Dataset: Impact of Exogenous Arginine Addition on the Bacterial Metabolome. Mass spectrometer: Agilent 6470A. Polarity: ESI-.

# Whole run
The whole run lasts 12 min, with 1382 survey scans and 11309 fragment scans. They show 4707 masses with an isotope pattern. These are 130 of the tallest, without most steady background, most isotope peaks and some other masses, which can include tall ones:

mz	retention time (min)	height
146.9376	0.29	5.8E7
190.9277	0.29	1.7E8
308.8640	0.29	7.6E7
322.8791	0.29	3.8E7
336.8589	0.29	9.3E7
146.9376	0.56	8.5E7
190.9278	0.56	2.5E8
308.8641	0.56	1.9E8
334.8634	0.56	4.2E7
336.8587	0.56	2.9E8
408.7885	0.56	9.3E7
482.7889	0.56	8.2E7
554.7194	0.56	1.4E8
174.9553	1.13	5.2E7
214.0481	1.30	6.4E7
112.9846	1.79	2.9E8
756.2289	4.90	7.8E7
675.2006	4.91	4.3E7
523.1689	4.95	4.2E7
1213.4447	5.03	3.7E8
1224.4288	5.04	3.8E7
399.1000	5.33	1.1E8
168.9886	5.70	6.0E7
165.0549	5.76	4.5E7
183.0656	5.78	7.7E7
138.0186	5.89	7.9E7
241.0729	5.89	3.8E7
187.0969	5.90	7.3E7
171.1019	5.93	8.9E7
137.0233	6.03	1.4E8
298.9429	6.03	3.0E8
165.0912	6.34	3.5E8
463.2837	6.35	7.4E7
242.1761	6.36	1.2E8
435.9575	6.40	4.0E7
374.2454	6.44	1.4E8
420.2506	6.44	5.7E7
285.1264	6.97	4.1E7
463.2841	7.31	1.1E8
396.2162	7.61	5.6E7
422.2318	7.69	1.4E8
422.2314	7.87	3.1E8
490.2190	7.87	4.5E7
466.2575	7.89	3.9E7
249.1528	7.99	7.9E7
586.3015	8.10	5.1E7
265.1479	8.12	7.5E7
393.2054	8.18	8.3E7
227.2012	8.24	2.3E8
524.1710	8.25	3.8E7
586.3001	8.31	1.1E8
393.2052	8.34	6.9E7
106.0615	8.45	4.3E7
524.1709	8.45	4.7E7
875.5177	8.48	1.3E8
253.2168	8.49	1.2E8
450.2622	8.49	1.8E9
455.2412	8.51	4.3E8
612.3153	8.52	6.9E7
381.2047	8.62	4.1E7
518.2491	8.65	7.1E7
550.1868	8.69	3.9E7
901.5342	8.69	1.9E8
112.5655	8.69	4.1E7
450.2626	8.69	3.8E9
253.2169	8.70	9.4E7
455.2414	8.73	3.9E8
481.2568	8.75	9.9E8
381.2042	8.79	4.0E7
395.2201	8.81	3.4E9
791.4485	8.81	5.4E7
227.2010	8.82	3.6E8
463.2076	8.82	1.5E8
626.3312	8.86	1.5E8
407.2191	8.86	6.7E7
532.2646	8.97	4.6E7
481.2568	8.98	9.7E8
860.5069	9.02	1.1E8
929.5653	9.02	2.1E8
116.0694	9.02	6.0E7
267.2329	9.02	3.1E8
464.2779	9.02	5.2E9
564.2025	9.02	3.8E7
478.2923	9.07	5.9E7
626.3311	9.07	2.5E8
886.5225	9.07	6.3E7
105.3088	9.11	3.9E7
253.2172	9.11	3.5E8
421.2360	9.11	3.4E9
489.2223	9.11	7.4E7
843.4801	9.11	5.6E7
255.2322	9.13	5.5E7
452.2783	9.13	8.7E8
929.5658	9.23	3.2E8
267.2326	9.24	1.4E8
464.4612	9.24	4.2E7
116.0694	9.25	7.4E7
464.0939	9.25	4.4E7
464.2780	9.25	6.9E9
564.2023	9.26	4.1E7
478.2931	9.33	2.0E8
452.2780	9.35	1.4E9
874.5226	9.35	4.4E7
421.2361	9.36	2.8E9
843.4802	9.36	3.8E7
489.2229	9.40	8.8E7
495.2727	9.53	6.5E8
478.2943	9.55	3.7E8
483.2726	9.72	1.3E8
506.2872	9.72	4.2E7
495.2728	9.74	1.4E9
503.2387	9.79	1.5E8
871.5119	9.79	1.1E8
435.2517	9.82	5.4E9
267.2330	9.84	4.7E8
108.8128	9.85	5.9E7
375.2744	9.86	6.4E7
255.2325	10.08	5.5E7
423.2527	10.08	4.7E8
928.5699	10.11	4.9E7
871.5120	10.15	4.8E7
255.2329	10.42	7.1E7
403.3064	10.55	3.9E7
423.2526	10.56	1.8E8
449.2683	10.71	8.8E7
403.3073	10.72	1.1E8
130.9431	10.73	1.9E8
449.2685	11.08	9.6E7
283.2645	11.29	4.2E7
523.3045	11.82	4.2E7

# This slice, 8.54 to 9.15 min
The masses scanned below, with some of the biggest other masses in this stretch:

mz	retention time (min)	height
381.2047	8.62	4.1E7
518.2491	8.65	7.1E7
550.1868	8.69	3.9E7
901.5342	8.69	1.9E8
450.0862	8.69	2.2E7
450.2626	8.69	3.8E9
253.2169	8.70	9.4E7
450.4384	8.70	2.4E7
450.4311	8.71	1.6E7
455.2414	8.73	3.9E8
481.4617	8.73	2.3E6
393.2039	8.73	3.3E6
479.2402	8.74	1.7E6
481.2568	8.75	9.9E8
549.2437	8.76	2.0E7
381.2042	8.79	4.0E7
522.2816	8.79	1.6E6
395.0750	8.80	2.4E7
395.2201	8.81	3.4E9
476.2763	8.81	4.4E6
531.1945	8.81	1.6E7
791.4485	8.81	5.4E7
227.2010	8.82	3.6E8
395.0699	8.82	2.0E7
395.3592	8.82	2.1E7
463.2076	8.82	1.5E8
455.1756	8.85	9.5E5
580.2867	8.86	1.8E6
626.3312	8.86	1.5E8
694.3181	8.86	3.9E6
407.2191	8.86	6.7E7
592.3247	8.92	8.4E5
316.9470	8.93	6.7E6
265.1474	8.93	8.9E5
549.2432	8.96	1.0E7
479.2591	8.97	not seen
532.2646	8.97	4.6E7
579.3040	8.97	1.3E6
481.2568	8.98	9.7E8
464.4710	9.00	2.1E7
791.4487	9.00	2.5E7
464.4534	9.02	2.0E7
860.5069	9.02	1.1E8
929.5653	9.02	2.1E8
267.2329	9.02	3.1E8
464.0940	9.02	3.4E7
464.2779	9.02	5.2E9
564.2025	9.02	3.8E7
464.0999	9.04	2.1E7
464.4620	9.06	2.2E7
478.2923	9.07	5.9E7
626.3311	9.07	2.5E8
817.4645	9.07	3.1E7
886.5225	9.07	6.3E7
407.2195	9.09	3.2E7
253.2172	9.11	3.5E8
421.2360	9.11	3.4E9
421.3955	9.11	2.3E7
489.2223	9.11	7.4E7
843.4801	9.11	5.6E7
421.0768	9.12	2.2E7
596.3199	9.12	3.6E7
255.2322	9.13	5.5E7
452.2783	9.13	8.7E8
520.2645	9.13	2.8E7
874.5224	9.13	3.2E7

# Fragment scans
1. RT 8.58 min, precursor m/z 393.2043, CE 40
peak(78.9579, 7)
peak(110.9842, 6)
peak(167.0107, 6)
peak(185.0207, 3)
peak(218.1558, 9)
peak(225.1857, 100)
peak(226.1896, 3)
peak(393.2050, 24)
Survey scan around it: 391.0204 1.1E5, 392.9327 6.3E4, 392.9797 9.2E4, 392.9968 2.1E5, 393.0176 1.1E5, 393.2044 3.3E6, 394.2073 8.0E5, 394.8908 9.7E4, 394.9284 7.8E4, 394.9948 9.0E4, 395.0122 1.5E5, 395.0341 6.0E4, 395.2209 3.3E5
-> C18H34O7P-; most likely C18H35O7P as [M-H]-. No structure assigned. (p = 0.82). Class: Glycerophospholipids.
Assigned peaks: 78.9579 O3P-; 110.9842 CH4O4P-; 167.0107 C4H8O5P-; 225.1857 C14H25O2-; 393.2050 C18H34O7P- precursor
Chance of each structure for C18H35O7P [M-H]-: CCCCC=CCCCCCCCC(=O)OCC(O)COP(=O)(O)OC (in silico): 11%; CCCCC=CCCCCCCCC(=O)OC(CO)COP(=O)(O)OC (in silico): 7%; not listed: 82%

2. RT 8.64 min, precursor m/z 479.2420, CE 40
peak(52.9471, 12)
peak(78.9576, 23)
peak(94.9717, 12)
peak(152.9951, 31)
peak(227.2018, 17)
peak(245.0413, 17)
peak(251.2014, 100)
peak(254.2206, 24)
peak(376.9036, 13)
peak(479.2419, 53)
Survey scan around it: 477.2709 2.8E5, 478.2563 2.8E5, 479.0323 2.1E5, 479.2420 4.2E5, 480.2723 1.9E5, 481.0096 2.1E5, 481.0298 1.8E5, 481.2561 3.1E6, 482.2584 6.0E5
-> Lipid: LPG 16:2 (C22H41O9P, [M-H]-). The chain is known only by its carbons and double bonds.
Assigned peaks: 78.9576 O3P-; 152.9951 C3H6O5P-; 227.2018 C14H27O2-; 245.0413 C6H14O8P-; 251.2014 C16H27O2-; 479.2419 C22H40O9P- precursor

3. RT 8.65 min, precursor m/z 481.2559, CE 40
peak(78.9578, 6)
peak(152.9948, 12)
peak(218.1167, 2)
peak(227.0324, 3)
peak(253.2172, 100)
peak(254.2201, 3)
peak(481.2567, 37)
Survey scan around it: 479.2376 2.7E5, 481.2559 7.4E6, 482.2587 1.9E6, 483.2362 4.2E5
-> Lipid: LPG 16:1 (C22H43O9P, [M-H]-).
Assigned peaks: 78.9578 O3P-; 152.9948 C3H6O5P-; 253.2172 C16H29O2-; 481.2567 C22H42O9P- precursor

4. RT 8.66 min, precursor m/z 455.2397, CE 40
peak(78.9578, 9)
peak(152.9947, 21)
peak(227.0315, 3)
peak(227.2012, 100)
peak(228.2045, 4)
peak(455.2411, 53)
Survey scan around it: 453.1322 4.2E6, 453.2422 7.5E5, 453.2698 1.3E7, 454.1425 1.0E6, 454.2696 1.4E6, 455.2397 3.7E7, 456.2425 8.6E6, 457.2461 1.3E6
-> [M-H]- of LPG 14:0, C20H41O9P (rule-based lipid annotation).
Assigned peaks: 78.9578 O3P-; 152.9947 C3H6O5P-; 227.2012 C14H27O2-; 455.2411 C20H40O9P- precursor

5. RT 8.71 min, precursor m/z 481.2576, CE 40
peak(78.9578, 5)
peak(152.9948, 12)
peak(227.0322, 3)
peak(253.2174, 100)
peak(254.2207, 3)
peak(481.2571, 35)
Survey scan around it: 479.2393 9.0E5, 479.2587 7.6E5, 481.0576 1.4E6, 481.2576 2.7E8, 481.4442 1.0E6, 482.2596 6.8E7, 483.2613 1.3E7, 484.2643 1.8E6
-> Fragments are those of a lysophosphatidylglycerol. Mass fits LPG 16:1, C22H43O9P, as [M-H]-.
Assigned peaks: 78.9578 O3P-; 152.9948 C3H6O5P-; 253.2174 C16H29O2-; 481.2571 C22H42O9P- precursor

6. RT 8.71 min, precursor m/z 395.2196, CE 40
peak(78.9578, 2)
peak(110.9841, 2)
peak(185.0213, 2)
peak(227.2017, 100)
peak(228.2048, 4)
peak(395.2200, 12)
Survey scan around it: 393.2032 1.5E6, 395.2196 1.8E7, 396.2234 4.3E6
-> C18H36O7P-; most likely C18H37O7P as [M-H]-. No structure assigned. (p = 0.98). Class: Glycerophospholipids.
Assigned peaks: 227.2017 C14H27O2-; 395.2200 C18H36O7P- precursor
Chance of each structure for C18H37O7P [M-H]-: CCCCCCCCCCCCCC(=O)OCC(O)COP(=O)(O)OC (in silico): 14%; (2-methoxy-3-phosphonooxypropyl) tetradecanoate, CCCCCCCCCCCCCC(=O)OCC(COP(=O)(O)O)OC: 5%; CCCCCCCCCCCCCC(=O)OC(CO)COP(=O)(O)OC (in silico): 4%; not listed: 77%

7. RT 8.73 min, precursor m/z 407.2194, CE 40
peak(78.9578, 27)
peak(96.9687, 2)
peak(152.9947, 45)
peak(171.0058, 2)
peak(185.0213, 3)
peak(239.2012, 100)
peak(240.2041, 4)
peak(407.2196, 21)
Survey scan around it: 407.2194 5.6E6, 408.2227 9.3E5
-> Ion formula C19H36O7P-; adduct and structure open. (p = 1.00). Class: Glycerophospholipids.
Assigned peaks: 78.9578 O3P-; 152.9947 C3H6O5P-; 239.2012 C15H27O2-; 407.2196 C19H36O7P- precursor

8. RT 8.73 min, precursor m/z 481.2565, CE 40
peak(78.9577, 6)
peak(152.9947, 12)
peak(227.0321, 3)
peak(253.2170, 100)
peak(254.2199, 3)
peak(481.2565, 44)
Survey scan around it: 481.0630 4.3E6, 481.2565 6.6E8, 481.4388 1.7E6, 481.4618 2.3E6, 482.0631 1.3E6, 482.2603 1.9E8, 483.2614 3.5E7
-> Fragments are those of a lysophosphatidylglycerol. Mass fits LPG 16:1, C22H43O9P, as [M-H]-. Double-bond position and branching are not determined.
Assigned peaks: 78.9577 O3P-; 152.9947 C3H6O5P-; 253.2170 C16H29O2-; 481.2565 C22H42O9P- precursor

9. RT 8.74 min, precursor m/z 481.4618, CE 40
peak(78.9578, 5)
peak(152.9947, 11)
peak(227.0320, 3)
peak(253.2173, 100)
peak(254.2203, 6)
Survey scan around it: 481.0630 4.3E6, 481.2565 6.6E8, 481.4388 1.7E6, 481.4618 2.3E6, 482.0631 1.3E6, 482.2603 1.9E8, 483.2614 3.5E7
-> Candidate ion formulas, none certain: C31H61O3- 0.78. Top candidate: [M-H]- of C31H62O3. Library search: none. The spectrum may be mixed.

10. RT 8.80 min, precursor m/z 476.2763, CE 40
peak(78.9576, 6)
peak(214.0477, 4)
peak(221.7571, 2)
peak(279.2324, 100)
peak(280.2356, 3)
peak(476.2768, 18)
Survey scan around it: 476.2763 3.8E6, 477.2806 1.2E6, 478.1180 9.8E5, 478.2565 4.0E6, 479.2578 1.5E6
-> LPE 18:2, C23H44NO7P, [M-H]-; lysophosphatidylethanolamine by its class-specific fragments. The chain is known only by its carbons and double bonds.
Assigned peaks: 78.9576 O3P-; 279.2324 C18H31O2-; 476.2768 C23H43NO7P- precursor

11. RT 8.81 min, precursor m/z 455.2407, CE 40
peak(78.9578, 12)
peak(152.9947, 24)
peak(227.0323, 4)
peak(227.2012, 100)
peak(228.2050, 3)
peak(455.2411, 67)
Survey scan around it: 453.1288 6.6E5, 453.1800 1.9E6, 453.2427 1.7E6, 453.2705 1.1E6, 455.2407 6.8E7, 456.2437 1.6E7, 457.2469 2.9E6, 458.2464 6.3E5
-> Lipid: LPG 14:0 (C20H41O9P, [M-H]-).
Assigned peaks: 78.9578 O3P-; 152.9947 C3H6O5P-; 227.2012 C14H27O2-; 455.2411 C20H40O9P- precursor

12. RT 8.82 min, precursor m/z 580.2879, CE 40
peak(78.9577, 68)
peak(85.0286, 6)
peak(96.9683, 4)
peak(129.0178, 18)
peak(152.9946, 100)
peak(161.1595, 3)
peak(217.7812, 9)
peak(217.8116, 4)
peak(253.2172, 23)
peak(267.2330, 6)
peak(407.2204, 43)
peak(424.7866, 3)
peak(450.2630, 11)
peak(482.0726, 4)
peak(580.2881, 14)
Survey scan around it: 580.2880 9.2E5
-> C26H47NO11P-; most likely C26H48NO11P as [M-H]-. No structure assigned. (p = 0.93). Class: Glycerophospholipids.
Assigned peaks: 78.9577 O3P-; 85.0286 C4H5O2-; 96.9683 H2O4P-; 129.0178 C5H5O4-; 152.9946 C3H6O5P-; 253.2172 C16H29O2-; 267.2330 C17H31O2-; 407.2204 C19H36O7P-; 450.2630 C21H41NO7P-; 580.2881 C26H47NO11P- precursor

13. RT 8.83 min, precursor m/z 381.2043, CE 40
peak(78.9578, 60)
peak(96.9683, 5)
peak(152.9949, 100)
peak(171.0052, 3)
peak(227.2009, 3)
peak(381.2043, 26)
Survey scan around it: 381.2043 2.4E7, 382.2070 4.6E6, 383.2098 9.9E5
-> Ion formula C17H34O7P-; adduct and structure open. (p = 1.00). Class: Glycerophospholipids.
Assigned peaks: 78.9578 O3P-; 96.9683 H2O4P-; 152.9949 C3H6O5P-; 381.2043 C17H34O7P- precursor

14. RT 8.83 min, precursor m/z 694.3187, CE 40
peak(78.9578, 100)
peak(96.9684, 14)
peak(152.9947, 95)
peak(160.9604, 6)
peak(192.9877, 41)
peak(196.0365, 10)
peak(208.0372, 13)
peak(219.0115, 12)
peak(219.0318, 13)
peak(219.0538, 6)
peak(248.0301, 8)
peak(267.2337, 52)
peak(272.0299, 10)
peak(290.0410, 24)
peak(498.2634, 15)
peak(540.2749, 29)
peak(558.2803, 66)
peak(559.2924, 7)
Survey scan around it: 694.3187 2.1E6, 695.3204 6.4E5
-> Ion formula probably C29H54NNaO14P-. Another ion of the same compound would help confirm this. (p = 0.60).
Assigned peaks: 78.9578 O3P-; 96.9684 H2O4P-; 160.9604 C2H3NaO5P-; 192.9877 C3H7NaO6P-; 219.0115 C5H8NaO8-; 267.2337 C17H31O2-; 498.2634 C23H41NNaO9-

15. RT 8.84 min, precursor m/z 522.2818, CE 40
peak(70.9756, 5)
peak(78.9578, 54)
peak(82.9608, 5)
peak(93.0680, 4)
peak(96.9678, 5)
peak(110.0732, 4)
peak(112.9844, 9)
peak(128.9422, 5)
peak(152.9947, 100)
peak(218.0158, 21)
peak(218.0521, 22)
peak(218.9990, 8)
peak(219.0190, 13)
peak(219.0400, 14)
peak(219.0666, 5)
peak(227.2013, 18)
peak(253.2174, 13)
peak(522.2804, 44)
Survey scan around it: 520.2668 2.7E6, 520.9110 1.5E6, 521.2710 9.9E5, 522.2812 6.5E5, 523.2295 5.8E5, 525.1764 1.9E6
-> Ion formula C24H45NO9P-; adduct and structure open. (p = 1.00). Class: Glycerophospholipids.
Assigned peaks: 78.9578 O3P-; 152.9947 C3H6O5P-; 219.0190 C11H8O3P-; 219.0666 C12H11O4-; 227.2013 C14H27O2-; 253.2174 C16H29O2-; 522.2804 C24H45NO9P- precursor

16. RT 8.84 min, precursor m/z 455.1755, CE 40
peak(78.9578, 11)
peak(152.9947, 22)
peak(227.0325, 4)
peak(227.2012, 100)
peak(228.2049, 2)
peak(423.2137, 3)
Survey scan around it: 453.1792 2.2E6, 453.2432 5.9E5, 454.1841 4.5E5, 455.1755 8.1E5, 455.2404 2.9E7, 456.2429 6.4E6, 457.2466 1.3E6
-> Candidate ion formulas, none certain: C22H33O6P2- 0.45. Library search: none. The spectrum may be mixed.

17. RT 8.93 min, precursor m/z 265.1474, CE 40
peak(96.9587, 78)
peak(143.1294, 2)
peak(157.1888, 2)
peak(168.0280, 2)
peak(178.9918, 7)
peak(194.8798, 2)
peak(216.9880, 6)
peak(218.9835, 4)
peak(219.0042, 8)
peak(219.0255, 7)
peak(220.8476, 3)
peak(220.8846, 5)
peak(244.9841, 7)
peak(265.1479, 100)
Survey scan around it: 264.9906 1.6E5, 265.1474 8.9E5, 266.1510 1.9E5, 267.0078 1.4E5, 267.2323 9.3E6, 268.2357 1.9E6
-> Likely Dodecyl sulfate, CCCCCCCCCCCCOS(=O)(=O)O or a close isomer (C12H26O4S, [M-H]-). (p = 0.86). Class: Organic sulfuric acids and derivatives.
Assigned peaks: 96.9587 HO4S-; 265.1479 C12H25O4S- precursor

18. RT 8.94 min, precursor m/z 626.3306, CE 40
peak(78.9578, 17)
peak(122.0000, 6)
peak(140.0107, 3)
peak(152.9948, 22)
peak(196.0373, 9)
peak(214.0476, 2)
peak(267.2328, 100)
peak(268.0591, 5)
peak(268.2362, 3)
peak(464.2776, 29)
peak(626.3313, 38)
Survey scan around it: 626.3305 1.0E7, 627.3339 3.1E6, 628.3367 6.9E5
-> C28H53NO12P-; most likely C28H54NO12P as [M-H]-. No structure assigned. (p = 0.95). Class: Glycerophospholipids.
Assigned peaks: 78.9578 O3P-; 122.0000 C2H5NO3P-; 152.9948 C3H6O5P-; 196.0373 C5H11NO5P-; 267.2328 C17H31O2-; 464.2776 C22H43NO7P-; 626.3313 C28H53NO12P- precursor

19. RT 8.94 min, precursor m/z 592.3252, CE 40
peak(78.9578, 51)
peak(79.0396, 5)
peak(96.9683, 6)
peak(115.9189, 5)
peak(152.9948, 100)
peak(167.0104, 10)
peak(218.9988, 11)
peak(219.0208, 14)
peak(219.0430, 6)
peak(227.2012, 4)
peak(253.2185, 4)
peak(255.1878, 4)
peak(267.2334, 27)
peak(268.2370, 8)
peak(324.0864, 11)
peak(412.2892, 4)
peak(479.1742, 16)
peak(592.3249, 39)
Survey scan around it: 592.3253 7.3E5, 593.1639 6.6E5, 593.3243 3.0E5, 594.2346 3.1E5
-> C28H51NO10P-; most likely C28H52NO10P as [M-H]-. No structure assigned. (p = 0.96). Class: Glycerophospholipids.
Assigned peaks: 78.9578 O3P-; 79.0396 C2H7O3-; 96.9683 H2O4P-; 152.9948 C3H6O5P-; 167.0104 C4H8O5P-; 219.0208 C11H8O3P-; 227.2012 C14H27O2-; 267.2334 C17H31O2-; 592.3249 C28H51NO10P- precursor
Chance of each structure for C28H52NO10P [M-H]-: CCCCCCCC=CCCCCCCCC(=O)OCC(O)COP(=O)(O)OCC(NC(=O)CCCC)C(=O)O: 45%; CCCCCCCC=CCCCCCCCC(=O)NC(COP(=O)(O)OCC(O)COC(=O)CCCC)C(=O)O: 4%; not listed: 51%

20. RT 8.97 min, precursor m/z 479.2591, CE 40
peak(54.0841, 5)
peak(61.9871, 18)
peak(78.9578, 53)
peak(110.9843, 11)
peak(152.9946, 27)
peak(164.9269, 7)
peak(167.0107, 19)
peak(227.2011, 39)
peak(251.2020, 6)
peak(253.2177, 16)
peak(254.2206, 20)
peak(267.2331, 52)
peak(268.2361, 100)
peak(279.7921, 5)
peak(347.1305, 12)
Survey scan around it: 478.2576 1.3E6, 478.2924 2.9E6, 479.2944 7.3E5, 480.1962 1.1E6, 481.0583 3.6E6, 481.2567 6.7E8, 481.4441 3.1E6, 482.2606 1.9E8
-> Ion formula probably C22H41NO8P-. What was isolated is the M+1 isotope of that ion. (p = 0.59)

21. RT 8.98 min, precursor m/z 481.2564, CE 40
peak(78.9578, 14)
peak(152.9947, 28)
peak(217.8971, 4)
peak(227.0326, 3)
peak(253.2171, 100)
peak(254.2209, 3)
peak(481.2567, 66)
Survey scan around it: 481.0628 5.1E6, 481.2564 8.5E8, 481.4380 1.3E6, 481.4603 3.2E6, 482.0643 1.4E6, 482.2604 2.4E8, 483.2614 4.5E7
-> Fragments are those of a lysophosphatidylglycerol. Mass fits LPG 16:1, C22H43O9P, as [M-H]-.
Assigned peaks: 78.9578 O3P-; 152.9947 C3H6O5P-; 253.2171 C16H29O2-; 481.2567 C22H42O9P- precursor

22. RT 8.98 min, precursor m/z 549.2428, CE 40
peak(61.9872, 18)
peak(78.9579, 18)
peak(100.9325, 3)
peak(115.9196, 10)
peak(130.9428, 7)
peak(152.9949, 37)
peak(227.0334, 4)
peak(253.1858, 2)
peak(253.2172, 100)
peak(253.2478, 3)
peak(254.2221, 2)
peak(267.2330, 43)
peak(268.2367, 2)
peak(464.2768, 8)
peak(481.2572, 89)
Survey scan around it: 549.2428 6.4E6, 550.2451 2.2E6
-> Elutes with scan 21, and the two masses fit one molecule, C22H43O9P, as [M-H]- there and [M-H+HCOONa]- here. That would make the ion C23H43NaO11P-.
Assigned peaks: 78.9579 O3P-; 227.0334 C13H7O4-; 253.2172 C16H29O2-; 267.2330 C17H31O2-

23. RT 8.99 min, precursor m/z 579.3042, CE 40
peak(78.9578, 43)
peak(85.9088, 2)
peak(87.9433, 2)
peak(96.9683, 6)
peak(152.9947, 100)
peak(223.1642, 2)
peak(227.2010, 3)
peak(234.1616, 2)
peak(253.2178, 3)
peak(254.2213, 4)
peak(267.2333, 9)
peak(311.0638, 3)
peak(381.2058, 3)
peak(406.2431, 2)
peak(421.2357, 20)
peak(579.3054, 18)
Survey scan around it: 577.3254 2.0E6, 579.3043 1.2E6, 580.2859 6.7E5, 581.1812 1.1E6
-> Ion formula probably C26H48N2O10P-. Another ion of the same compound would help confirm this. (p = 0.59).
Assigned peaks: 78.9578 O3P-; 96.9683 H2O4P-; 267.2333 C17H31O2-; 421.2357 C20H38O7P-; 579.3054 C26H48N2O10P- precursor

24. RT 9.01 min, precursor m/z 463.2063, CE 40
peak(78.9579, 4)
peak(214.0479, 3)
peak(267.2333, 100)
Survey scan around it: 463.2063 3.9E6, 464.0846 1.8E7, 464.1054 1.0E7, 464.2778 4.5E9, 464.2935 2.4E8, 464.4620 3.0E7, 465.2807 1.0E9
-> This mass peaks at the same time as that of scan 6, and together they fit one molecule, C18H37O7P, as [M-H]- there and [M-H+HCOONa]- here. Going by this scan only: No formula scored well. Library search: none.

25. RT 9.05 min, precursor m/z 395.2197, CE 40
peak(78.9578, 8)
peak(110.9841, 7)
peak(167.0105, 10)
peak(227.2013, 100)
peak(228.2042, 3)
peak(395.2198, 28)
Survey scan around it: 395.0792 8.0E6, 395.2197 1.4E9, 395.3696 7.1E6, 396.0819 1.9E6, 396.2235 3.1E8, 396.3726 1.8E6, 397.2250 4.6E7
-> C18H36O7P-; most likely C18H37O7P as [M-H]-. No structure assigned. (p = 0.98). Class: Glycerophospholipids.
Assigned peaks: 78.9578 O3P-; 110.9841 CH4O4P-; 167.0105 C4H8O5P-; 227.2013 C14H27O2-; 395.2198 C18H36O7P- precursor
Chance of each structure for C18H37O7P [M-H]-: CCCCCCCCCCCCCC(=O)OCC(O)COP(=O)(O)OC (in silico): 14%; (2-methoxy-3-phosphonooxypropyl) tetradecanoate, CCCCCCCCCCCCCC(=O)OCC(COP(=O)(O)O)OC: 5%; CCCCCCCCCCCCCC(=O)OC(CO)COP(=O)(O)OC (in silico): 4%; not listed: 77%

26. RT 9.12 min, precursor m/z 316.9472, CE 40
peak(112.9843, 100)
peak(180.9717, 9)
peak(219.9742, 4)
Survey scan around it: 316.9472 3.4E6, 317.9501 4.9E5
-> Reads as salt cluster ion (C5HO6F6Na2-). (p = 0.95)

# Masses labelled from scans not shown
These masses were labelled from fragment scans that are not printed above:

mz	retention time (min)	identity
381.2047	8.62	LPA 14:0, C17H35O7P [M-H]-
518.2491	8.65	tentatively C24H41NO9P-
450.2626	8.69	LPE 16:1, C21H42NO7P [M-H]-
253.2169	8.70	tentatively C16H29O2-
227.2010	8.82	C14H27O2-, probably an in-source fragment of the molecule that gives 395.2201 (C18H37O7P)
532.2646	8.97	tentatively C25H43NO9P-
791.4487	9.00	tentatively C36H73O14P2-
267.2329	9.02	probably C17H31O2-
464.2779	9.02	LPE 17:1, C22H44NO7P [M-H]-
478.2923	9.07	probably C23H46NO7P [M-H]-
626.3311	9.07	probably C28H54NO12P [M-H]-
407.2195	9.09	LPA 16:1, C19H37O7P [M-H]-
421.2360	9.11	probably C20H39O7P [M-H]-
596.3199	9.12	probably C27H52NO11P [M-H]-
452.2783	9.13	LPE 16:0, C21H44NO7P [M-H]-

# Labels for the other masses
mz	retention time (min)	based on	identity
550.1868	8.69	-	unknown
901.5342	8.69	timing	probably [2M-H]- of the molecule that gives 450.2626 (LPE 16:1)
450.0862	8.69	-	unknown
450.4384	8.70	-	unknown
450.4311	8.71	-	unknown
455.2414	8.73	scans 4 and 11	LPG 14:0, C20H41O9P [M-H]-
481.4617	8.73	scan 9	unknown
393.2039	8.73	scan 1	probably C18H35O7P [M-H]-
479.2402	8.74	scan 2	LPG 16:2, C22H41O9P [M-H]-
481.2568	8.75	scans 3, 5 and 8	LPG 16:1, C22H43O9P [M-H]-
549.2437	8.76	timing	probably [M-H+HCOONa]- of the molecule that gives 481.2568 (LPG 16:1)
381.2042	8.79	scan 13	C17H34O7P-
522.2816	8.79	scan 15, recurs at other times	C24H45NO9P- (perhaps background, or a peak's tail)
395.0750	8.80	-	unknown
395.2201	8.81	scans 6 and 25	probably C18H37O7P [M-H]-
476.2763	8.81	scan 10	LPE 18:2, C23H44NO7P [M-H]-
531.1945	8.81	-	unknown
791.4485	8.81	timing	probably [2M-H]- of the molecule that gives 395.2201 (C18H37O7P)
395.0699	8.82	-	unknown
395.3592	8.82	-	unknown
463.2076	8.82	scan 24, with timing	probably [M-H+HCOONa]- of the molecule that gives 395.2201 (C18H37O7P)
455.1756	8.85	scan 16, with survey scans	probably an isotope peak of 453.1794
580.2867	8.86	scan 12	probably C26H48NO11P [M-H]-
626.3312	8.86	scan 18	probably C28H54NO12P [M-H]-
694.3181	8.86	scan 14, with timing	probably [M-H+HCOONa]- of the molecule that gives 626.3312 (C28H54NO12P)
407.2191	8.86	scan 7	C19H36O7P-
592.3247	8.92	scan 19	probably C28H52NO10P [M-H]-
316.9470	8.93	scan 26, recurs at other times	probably a salt cluster ion (perhaps background, or a peak's tail)
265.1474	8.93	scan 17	likely Dodecyl sulfate or an isomer, C12H26O4S [M-H]-, usually a lab contaminant
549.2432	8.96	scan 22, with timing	probably [M-H+HCOONa]- of the molecule that gives 481.2568 (LPG 16:1)
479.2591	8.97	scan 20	perhaps an isotope peak of C22H41NO8P- (not in the survey scan, so doubtful)
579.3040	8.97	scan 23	tentatively C26H48N2O10P-
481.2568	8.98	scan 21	LPG 16:1, C22H43O9P [M-H]-
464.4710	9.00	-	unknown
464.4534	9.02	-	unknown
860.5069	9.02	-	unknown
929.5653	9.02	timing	probably [2M-H]- of the molecule that gives 464.2779 (LPE 17:1)
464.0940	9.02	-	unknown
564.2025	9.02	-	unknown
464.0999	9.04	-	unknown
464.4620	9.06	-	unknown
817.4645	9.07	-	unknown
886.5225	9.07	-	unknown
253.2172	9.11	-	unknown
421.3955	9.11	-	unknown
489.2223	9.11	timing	probably [M-H+CH3COONa]- of the molecule that gives 407.2195 (LPA 16:1)
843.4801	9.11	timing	probably [2M-H]- of the molecule that gives 421.2360 (C20H39O7P)
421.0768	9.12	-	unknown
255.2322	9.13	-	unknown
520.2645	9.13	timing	probably [M-H+HCOONa]- of the molecule that gives 452.2783 (LPE 16:0)
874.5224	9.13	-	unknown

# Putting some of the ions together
- At 8.69 min, 2 masses probably come from one molecule, LPE 16:1 (C21H42NO7P): 450.2626 [M-H]- and 901.5342 [2M-H]-.
- At 8.75 min, 2 masses probably come from one molecule, LPG 16:1 (C22H43O9P): 481.2568 [M-H]- and 549.2437 [M-H+HCOONa]-.
- At 8.81 min, 4 masses probably come from one molecule, C18H37O7P: 395.2201 [M-H]-, 463.2076 [M-H+HCOONa]-, 791.4485 [2M-H]- and 227.2010 fragment.
- At 8.86 min, 2 masses probably come from one molecule, C28H54NO12P: 626.3312 [M-H]- and 694.3181 [M-H+HCOONa]-.
- At 8.98 min, 2 masses probably come from one molecule, LPG 16:1 (C22H43O9P): 481.2568 [M-H]- and 549.2432 [M-H+HCOONa]-.
- At 9.02 min, 2 masses probably come from one molecule, LPE 17:1 (C22H44NO7P): 464.2779 [M-H]- and 929.5653 [2M-H]-.
- At 9.09 min, 2 masses probably come from one molecule, LPA 16:1 (C19H37O7P): 407.2195 [M-H]- and 489.2223 [M-H+CH3COONa]-.
- At 9.11 min, 2 masses probably come from one molecule, C20H39O7P: 421.2360 [M-H]- and 843.4801 [2M-H]-.
- At 9.13 min, 2 masses probably come from one molecule, LPE 16:0 (C21H44NO7P): 452.2783 [M-H]- and 520.2645 [M-H+HCOONa]-.